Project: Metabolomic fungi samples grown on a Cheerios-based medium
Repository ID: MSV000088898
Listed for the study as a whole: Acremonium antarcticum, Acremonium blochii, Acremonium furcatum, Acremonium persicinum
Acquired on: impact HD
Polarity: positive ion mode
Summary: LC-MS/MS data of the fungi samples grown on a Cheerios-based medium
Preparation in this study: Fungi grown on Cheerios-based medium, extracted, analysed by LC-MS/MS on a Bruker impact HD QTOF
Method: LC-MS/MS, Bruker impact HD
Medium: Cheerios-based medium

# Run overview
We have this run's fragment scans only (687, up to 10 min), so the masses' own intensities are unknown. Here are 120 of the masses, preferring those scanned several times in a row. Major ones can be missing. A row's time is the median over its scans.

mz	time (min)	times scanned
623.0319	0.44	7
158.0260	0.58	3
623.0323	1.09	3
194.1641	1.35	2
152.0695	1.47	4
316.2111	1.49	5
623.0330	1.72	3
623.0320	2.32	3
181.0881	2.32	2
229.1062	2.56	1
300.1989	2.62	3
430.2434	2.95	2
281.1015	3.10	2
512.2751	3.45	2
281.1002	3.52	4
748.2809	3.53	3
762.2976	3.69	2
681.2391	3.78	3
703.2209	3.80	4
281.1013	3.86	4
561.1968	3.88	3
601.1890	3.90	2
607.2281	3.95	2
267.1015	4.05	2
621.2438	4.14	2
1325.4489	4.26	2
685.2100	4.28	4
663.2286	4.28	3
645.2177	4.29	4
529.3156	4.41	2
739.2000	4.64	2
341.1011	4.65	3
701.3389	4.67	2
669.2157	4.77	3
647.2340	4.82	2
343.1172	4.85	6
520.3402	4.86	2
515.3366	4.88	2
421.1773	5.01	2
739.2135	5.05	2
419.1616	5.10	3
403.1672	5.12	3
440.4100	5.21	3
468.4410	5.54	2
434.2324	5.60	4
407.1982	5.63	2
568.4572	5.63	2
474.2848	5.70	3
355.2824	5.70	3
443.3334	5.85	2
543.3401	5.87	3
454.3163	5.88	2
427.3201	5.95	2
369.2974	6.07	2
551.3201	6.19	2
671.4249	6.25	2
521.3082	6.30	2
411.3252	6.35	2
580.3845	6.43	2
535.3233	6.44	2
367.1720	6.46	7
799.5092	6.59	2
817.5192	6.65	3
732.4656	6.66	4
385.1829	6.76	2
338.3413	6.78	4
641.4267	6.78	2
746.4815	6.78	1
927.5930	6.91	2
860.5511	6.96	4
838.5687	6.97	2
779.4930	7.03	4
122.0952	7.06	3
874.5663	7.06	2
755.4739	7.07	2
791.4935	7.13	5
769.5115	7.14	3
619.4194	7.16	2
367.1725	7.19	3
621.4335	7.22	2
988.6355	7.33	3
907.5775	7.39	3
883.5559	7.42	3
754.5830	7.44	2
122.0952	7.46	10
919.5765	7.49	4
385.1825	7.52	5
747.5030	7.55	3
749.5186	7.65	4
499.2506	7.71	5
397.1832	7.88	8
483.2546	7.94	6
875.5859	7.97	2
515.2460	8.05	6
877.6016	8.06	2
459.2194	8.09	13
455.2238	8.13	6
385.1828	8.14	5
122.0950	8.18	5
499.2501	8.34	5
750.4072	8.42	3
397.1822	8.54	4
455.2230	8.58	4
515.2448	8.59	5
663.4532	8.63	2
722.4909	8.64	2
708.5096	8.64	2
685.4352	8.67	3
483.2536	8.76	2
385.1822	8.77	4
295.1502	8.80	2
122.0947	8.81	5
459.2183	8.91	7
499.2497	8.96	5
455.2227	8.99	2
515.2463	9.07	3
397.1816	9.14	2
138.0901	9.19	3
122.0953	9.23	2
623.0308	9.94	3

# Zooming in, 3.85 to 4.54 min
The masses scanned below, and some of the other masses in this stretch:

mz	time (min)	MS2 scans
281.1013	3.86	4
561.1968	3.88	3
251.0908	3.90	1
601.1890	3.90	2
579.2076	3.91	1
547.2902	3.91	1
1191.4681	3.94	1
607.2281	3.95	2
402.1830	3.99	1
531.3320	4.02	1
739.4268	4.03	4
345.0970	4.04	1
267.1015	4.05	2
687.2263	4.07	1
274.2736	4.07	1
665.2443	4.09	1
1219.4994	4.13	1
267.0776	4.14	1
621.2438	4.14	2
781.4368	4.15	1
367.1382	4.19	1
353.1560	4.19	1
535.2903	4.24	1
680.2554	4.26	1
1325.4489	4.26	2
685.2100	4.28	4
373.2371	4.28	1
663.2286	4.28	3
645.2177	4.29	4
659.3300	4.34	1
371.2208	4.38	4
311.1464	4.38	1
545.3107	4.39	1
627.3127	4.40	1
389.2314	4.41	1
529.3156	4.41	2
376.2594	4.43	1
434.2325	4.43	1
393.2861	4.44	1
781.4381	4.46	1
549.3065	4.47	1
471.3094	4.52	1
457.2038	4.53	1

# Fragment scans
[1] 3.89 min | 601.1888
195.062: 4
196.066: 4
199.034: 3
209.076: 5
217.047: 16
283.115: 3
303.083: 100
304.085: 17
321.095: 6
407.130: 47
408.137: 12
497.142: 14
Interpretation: C28H34NaO13+; most likely C28H34O13 as [M+Na]+. No structure assigned.
Chance of each structure for C28H34O13 [M+Na]+: 0.37 Ascotrichester B, CC(O)CC(=O)OC(C)Cc1cc(O)cc(O)c1C(=O)OC(C)CC(=O)OC(C)Cc1cc(O)cc(O)c1C(=O)O | 0.08 CC(O)Cc1cc(O)cc(O)c1C(=O)OC(C)CC(=O)OC(C)Cc1cc(O)cc(O)c1C(=O)OC(C)CC(=O)O | 0.55 something else

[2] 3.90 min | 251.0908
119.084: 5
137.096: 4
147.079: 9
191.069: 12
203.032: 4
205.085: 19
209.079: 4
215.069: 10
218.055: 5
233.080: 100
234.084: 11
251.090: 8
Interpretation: C13H14O5, seen as [M+H]+; assigned to Citrinin, CC1=C2C(=COC(C)C2C)C(=O)C(C(=O)O)=C1O. Class: Benzopyrans.
Chance of each structure for C13H14O5 [M+H]+: 0.99 Citrinin, CC1=C2C(=COC(C)C2C)C(=O)C(C(=O)O)=C1O | 0.01 something else

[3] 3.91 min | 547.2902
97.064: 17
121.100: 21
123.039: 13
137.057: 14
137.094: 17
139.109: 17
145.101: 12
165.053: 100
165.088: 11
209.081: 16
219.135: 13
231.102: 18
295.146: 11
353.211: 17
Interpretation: Low-mass fragments fit 121.100 C9H13+, 97.064 C6H9O+. No confident formula. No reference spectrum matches.

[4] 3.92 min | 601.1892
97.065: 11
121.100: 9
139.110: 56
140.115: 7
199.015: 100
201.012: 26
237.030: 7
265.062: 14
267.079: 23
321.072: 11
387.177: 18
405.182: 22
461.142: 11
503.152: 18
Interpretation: Tentative composition C28H34NaO13+. A better scan would help confirm this.
Chance of each structure for C28H34O13 [M+Na]+: 0.27 Ascotrichester B, CC(O)CC(=O)OC(C)Cc1cc(O)cc(O)c1C(=O)OC(C)CC(=O)OC(C)Cc1cc(O)cc(O)c1C(=O)O | 0.06 CC(O)Cc1cc(O)cc(O)c1C(=O)OC(C)CC(=O)OC(C)Cc1cc(O)cc(O)c1C(=O)OC(C)CC(=O)O | 0.67 something else

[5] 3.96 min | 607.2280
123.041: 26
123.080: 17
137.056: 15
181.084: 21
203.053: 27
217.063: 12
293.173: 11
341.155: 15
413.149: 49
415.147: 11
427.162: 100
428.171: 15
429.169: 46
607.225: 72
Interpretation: Neutral losses: C6H12O6 to 427.162. Low-mass fragments fit 123.080 C8H11O+. No confident formula. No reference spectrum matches.

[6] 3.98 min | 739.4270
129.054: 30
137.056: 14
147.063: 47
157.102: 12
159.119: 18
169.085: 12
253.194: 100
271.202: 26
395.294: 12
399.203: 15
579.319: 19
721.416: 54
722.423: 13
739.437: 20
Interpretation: Tentative composition C39H63O13+. Class: Steroids and steroid derivatives.

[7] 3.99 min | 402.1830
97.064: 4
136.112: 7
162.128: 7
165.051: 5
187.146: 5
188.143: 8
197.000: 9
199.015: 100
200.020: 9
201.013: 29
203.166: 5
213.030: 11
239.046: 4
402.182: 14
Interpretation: Tentative composition C23H29ClNO3+.

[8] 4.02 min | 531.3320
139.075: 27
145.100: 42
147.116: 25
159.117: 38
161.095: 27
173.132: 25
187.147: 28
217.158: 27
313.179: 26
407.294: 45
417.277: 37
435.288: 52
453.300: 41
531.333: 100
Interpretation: Low-mass fragments fit 147.116 C11H15+, 145.100 C11H13+, 139.075 C8H11O2+. No confident formula. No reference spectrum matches.

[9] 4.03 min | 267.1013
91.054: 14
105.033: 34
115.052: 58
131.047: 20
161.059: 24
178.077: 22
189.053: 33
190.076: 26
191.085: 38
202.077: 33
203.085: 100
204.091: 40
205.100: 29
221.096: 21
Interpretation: Ion formula C17H15O3+; adduct and structure open.

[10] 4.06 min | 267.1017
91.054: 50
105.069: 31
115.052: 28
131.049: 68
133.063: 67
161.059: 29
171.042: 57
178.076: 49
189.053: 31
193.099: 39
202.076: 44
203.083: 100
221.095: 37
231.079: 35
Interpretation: Neutral losses: 2 H2O to 231.079, CH2O2 to 221.095, C2H2O3 to 193.099, C6H6 to 189.053. Tentative composition C17H15O3+.

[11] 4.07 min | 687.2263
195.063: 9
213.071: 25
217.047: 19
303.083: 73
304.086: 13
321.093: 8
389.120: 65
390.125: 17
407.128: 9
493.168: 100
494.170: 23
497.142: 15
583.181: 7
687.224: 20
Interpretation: Tentative composition C32H40NaO15+.
Chance of each structure for C32H40O15 [M+Na]+: 0.14 15G256beta-2, CC(O)CC(=O)OC(C)Cc1cc(O)cc(O)c1C(=O)OC(C)CC(=O)OC(C)Cc1cc(O)cc(O)c1C(=O)OC(C)CC(=O)O | 0.86 something else

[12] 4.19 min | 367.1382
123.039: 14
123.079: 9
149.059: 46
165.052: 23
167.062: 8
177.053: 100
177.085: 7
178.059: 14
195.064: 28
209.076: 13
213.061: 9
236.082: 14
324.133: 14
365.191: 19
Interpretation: Tentative composition C18H23O8+.

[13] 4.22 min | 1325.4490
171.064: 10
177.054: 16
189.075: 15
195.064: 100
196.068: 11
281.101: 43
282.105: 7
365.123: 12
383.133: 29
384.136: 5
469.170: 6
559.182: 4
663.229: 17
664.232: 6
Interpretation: C64H77O30+; most likely C32H38O15 as [2M+H]+. No structure assigned. Another ion of the same compound would help confirm this.

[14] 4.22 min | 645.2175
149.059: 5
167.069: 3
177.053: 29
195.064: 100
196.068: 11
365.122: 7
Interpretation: Appears at about the same time as scan 13, and together they fit one molecule, C32H38O15, as [2M+H]+ there and [M+H-H2O]+ here. The ion is then C32H37O14+.
Chance of each structure: 0.04 15G256omicron, CC(O)Cc1cc(O)cc(O)c1C(=O)OC(C)CC(=O)OC(C)Cc1cc(O)cc(O)c1C(=O)OC(C)CC(=O)OC1COC(=O)C1 as [M+H-H2O]+ | 0.04 CC1Cc2cc(O)cc(O)c2C(=O)OC(C)CC(=O)OCC(O)CC(=O)OC(C)Cc2cc(O)cc(O)c2C(=O)OC(C)CC(=O)O1 as [M+H-H2O]+ | 0.04 CC1Cc2cc(O)cc(O)c2C(=O)OC(C)CC(=O)OC(C)Cc2cc(O)cc(O)c2C(=O)OC(C)CC(=O)OC(CO)CC(=O)O1 as [M+H-H2O]+ | 0.03 C=C1CC(=O)OC(C)Cc2cc(O)cc(O)c2C(=O)OC(C)CC(=O)OC(C)Cc2cc(O)cc(O)c2C(=O)OC(C)CC(=O)O1 as [M+H]+ (in silico) | 0.85 something else

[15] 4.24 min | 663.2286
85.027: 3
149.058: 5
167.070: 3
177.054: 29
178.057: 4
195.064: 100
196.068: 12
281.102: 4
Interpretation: Appears at about the same time as scan 13, and together they fit one molecule, C32H38O15, as [2M+H]+ there and [M+H]+ here. So this ion is probably C32H39O15+.

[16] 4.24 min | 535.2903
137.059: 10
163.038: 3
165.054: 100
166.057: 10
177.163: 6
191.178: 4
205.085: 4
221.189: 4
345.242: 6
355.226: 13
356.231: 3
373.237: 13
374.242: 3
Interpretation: Neutral losses: C6H10O5 to 373.237, C6H12O6 to 355.226. Tentative composition C29H43O9+.

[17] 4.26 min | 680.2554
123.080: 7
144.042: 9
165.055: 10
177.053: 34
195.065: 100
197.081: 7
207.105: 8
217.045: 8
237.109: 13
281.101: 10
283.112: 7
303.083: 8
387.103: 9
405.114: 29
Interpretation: Appears at about the same time as scan 13, and the two masses fit one molecule, C32H38O15, as [2M+H]+ there and [M+NH4]+ here. So this ion is probably C32H42NO15+.

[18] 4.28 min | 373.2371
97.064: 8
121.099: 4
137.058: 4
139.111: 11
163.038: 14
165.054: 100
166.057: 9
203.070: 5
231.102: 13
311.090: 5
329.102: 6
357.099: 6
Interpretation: C23H33O4+; most likely C23H32O4 as [M+H]+. No structure assigned.
Chance of each structure for C23H32O4 [M+H]+: 0.23 LL-Z1272.Episilon, CC(=CCc1c(O)cc(C)c(C=O)c1O)CCC1(C)C(C)CCC(=O)C1C | 0.17 Cc1cc(O)c2c(c1C=O)OC1(C2)C(C)CCC2C(C)(C)C(O)CCC21C | 0.05 CC1=C(Cc2c(O)cc(C)c(C=O)c2O)C2(C)CCC(O)C(C)(C)C2CC1 | 0.55 something else

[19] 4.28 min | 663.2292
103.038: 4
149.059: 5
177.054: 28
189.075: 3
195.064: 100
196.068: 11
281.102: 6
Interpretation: Appears at about the same time as scan 13, and together they fit one molecule, C32H38O15, as [2M+H]+ there and [M+H]+ here. So this ion is probably C32H39O15+.

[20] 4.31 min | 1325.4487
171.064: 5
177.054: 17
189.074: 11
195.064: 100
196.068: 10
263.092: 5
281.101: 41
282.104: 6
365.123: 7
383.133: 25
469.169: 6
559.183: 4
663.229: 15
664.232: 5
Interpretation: C64H77O30+; most likely C32H38O15 as [2M+H]+. No structure assigned. Another ion of the same compound would help confirm this.

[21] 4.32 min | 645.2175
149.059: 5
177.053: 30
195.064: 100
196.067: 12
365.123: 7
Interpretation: Elutes with scan 13, and together they fit one molecule, C32H38O15, as [2M+H]+ there and [M+H-H2O]+ here. The ion is then C32H37O14+.
Chance of each structure: 0.04 15G256omicron, CC(O)Cc1cc(O)cc(O)c1C(=O)OC(C)CC(=O)OC(C)Cc1cc(O)cc(O)c1C(=O)OC(C)CC(=O)OC1COC(=O)C1 as [M+H-H2O]+ | 0.04 CC1Cc2cc(O)cc(O)c2C(=O)OC(C)CC(=O)OCC(O)CC(=O)OC(C)Cc2cc(O)cc(O)c2C(=O)OC(C)CC(=O)O1 as [M+H-H2O]+ | 0.04 CC1Cc2cc(O)cc(O)c2C(=O)OC(C)CC(=O)OC(C)Cc2cc(O)cc(O)c2C(=O)OC(C)CC(=O)OC(CO)CC(=O)O1 as [M+H-H2O]+ | 0.03 C=C1CC(=O)OC(C)Cc2cc(O)cc(O)c2C(=O)OC(C)CC(=O)OC(C)Cc2cc(O)cc(O)c2C(=O)OC(C)CC(=O)O1 as [M+H]+ (in silico) | 0.85 something else

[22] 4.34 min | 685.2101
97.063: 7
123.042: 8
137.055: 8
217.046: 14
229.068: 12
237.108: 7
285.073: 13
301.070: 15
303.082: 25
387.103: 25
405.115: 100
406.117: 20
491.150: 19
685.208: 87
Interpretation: C32H38NaO15+; most likely C32H38O15 as [M+Na]+. No structure assigned.
Chance of each structure for C32H38O15 [M+Na]+: 0.13 CC1Cc2cc(O)cc(O)c2C(=O)OC(C)CC(=O)OC(C)Cc2cc(O)cc(O)c2C(=O)OC(C)CC(=O)OC(CO)CC(=O)O1 | 0.10 CC1Cc2cc(O)cc(O)c2C(=O)OC(C)CC(=O)OCC(O)CC(=O)OC(C)Cc2cc(O)cc(O)c2C(=O)OC(C)CC(=O)O1 | 0.77 something else

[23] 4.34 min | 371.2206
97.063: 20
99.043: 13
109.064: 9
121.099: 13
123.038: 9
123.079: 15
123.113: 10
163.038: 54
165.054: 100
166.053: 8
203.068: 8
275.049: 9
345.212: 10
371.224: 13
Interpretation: Ion formula C23H31O4+; adduct and structure open.

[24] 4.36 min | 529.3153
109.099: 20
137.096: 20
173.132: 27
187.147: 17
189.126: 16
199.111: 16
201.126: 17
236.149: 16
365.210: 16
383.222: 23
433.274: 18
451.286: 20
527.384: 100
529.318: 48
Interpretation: Tentative composition C31H45O7+.

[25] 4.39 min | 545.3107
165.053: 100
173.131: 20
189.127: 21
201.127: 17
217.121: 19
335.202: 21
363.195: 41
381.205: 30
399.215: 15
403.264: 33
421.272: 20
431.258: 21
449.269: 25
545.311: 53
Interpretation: Low-mass fragments fit 173.131 C13H17+. No confident formula. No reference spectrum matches.

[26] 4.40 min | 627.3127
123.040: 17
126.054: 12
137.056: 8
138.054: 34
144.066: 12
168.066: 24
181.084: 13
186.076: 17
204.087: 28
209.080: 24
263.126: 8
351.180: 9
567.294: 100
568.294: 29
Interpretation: Tentative composition C33H48NaO10+.

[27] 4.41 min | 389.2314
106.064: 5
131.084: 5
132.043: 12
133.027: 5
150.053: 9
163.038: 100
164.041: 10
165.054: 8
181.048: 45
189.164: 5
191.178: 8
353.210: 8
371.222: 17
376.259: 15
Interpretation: [M+H]+ of C23H32O5; a weak lead is Mer-NF5003E, CC1CCC2C(C)(C)C(O)CCC2(C)C12Cc1c(O)cc(CO)c(C=O)c1O2 or something close to it.
Chance of each structure for C23H32O5 [M+H]+: 0.35 Mer-NF5003E, CC1CCC2C(C)(C)C(O)CCC2(C)C12Cc1c(O)cc(CO)c(C=O)c1O2 | 0.19 Myrothecisin D, CC1CCC2C(=CCC(O)C2(C)C)C1(C)Cc1c(O)cc(CO)c(C=O)c1O | 0.13 CC1CCC2C(C)(C)C(O)CCC2(C)C12Cc1c(cc(CO)c(C=O)c1O)O2 | 0.33 something else

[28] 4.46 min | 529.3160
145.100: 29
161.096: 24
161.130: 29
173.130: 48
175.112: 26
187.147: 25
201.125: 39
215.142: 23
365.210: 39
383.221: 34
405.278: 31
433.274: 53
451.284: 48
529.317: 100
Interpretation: Low-mass fragments fit 173.130 C13H17+, 161.130 C12H17+, 145.100 C11H13+. No confident formula. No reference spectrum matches.

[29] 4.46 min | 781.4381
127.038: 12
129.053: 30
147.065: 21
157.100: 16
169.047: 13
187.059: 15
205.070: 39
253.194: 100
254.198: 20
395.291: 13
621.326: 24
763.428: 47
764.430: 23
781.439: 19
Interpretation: C41H65O14+; most likely C41H64O14 as [M+H]+. No structure assigned. Class: Steroids and steroid derivatives.

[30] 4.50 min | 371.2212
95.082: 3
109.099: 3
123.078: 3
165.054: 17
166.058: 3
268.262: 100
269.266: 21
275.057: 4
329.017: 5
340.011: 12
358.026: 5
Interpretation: Comes out with scan 27, and the two masses fit one molecule, C23H32O5, as [M+H]+ there and [M+H-H2O]+ here. So this ion is probably C23H31O4+.

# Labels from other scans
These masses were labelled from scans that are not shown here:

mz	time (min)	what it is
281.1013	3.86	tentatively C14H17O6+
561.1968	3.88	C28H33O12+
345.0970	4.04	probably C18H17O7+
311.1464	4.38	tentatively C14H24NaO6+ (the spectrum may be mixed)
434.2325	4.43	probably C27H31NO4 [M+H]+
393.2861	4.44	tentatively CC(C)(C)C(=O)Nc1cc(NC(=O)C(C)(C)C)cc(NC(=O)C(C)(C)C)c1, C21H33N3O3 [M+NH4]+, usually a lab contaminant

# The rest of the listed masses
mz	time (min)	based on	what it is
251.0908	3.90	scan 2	Citrinin, C13H14O5 [M+H]+
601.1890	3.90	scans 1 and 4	probably C28H34O13 [M+Na]+
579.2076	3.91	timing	probably [M+H]+ of the molecule that gives 601.1890 (C28H34O13)
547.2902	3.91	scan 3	not assigned
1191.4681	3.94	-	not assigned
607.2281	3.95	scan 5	not assigned
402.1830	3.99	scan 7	tentatively C23H29ClNO3+
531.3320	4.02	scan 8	not assigned
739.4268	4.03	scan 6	tentatively C39H63O13+
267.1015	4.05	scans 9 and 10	C17H15O3+
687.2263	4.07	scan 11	tentatively C32H40NaO15+
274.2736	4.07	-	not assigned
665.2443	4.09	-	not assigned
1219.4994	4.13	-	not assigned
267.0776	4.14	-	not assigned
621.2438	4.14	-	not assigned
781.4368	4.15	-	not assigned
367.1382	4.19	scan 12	tentatively C18H23O8+
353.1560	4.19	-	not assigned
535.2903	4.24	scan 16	tentatively C29H43O9+
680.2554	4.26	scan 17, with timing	probably [M+NH4]+ of the molecule that gives 685.2100 (C32H38O15)
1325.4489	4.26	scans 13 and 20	probably C32H38O15 [2M+H]+
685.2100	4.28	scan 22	probably C32H38O15 [M+Na]+
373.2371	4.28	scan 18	probably C23H32O4 [M+H]+
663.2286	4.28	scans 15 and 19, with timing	probably [M+H]+ of the molecule that gives 685.2100 (C32H38O15)
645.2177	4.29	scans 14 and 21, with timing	probably [M+H-H2O]+ of the molecule that gives 1325.4489 (C32H38O15)
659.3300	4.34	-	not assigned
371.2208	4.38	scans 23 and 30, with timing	probably [M+H-H2O]+ of the molecule that gives 389.2314 (tentatively Mer-NF5003E or an isomer)
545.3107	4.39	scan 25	not assigned
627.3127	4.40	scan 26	tentatively C33H48NaO10+
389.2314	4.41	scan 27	tentatively Mer-NF5003E or an isomer, C23H32O5 [M+H]+
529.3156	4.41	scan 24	tentatively C31H45O7+
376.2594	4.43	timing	probably [M+H]+ of the molecule that gives 393.2861 (C21H33N3O3), usually a lab contaminant
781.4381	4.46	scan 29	probably C41H64O14 [M+H]+
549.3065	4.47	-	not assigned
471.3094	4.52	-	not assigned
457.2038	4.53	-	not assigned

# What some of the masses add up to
- At 3.90 min, 2 masses probably come from one molecule, C28H34O13: 601.1890 [M+Na]+ and 579.2076 [M+H]+.
- At 4.26 min, 2 masses probably come from one molecule, C32H38O15: 1325.4489 [2M+H]+ and 645.2177 [M+H-H2O]+.
- At 4.28 min, 3 masses probably come from one molecule, C32H38O15: 685.2100 [M+Na]+, 663.2286 [M+H]+ and 680.2554 [M+NH4]+.
- At 4.41 min, 2 masses probably come from one molecule, tentatively Mer-NF5003E or an isomer (C23H32O5): 389.2314 [M+H]+ and 371.2208 [M+H-H2O]+.
- At 4.44 min, 2 masses probably come from one molecule, tentatively CC(C)(C)C(=O)Nc1cc(NC(=O)C(C)(C)C)cc(NC(=O)C(C)(C)C)c1 (C21H33N3O3), usually a lab contaminant: 393.2861 [M+NH4]+ and 376.2594 [M+H]+.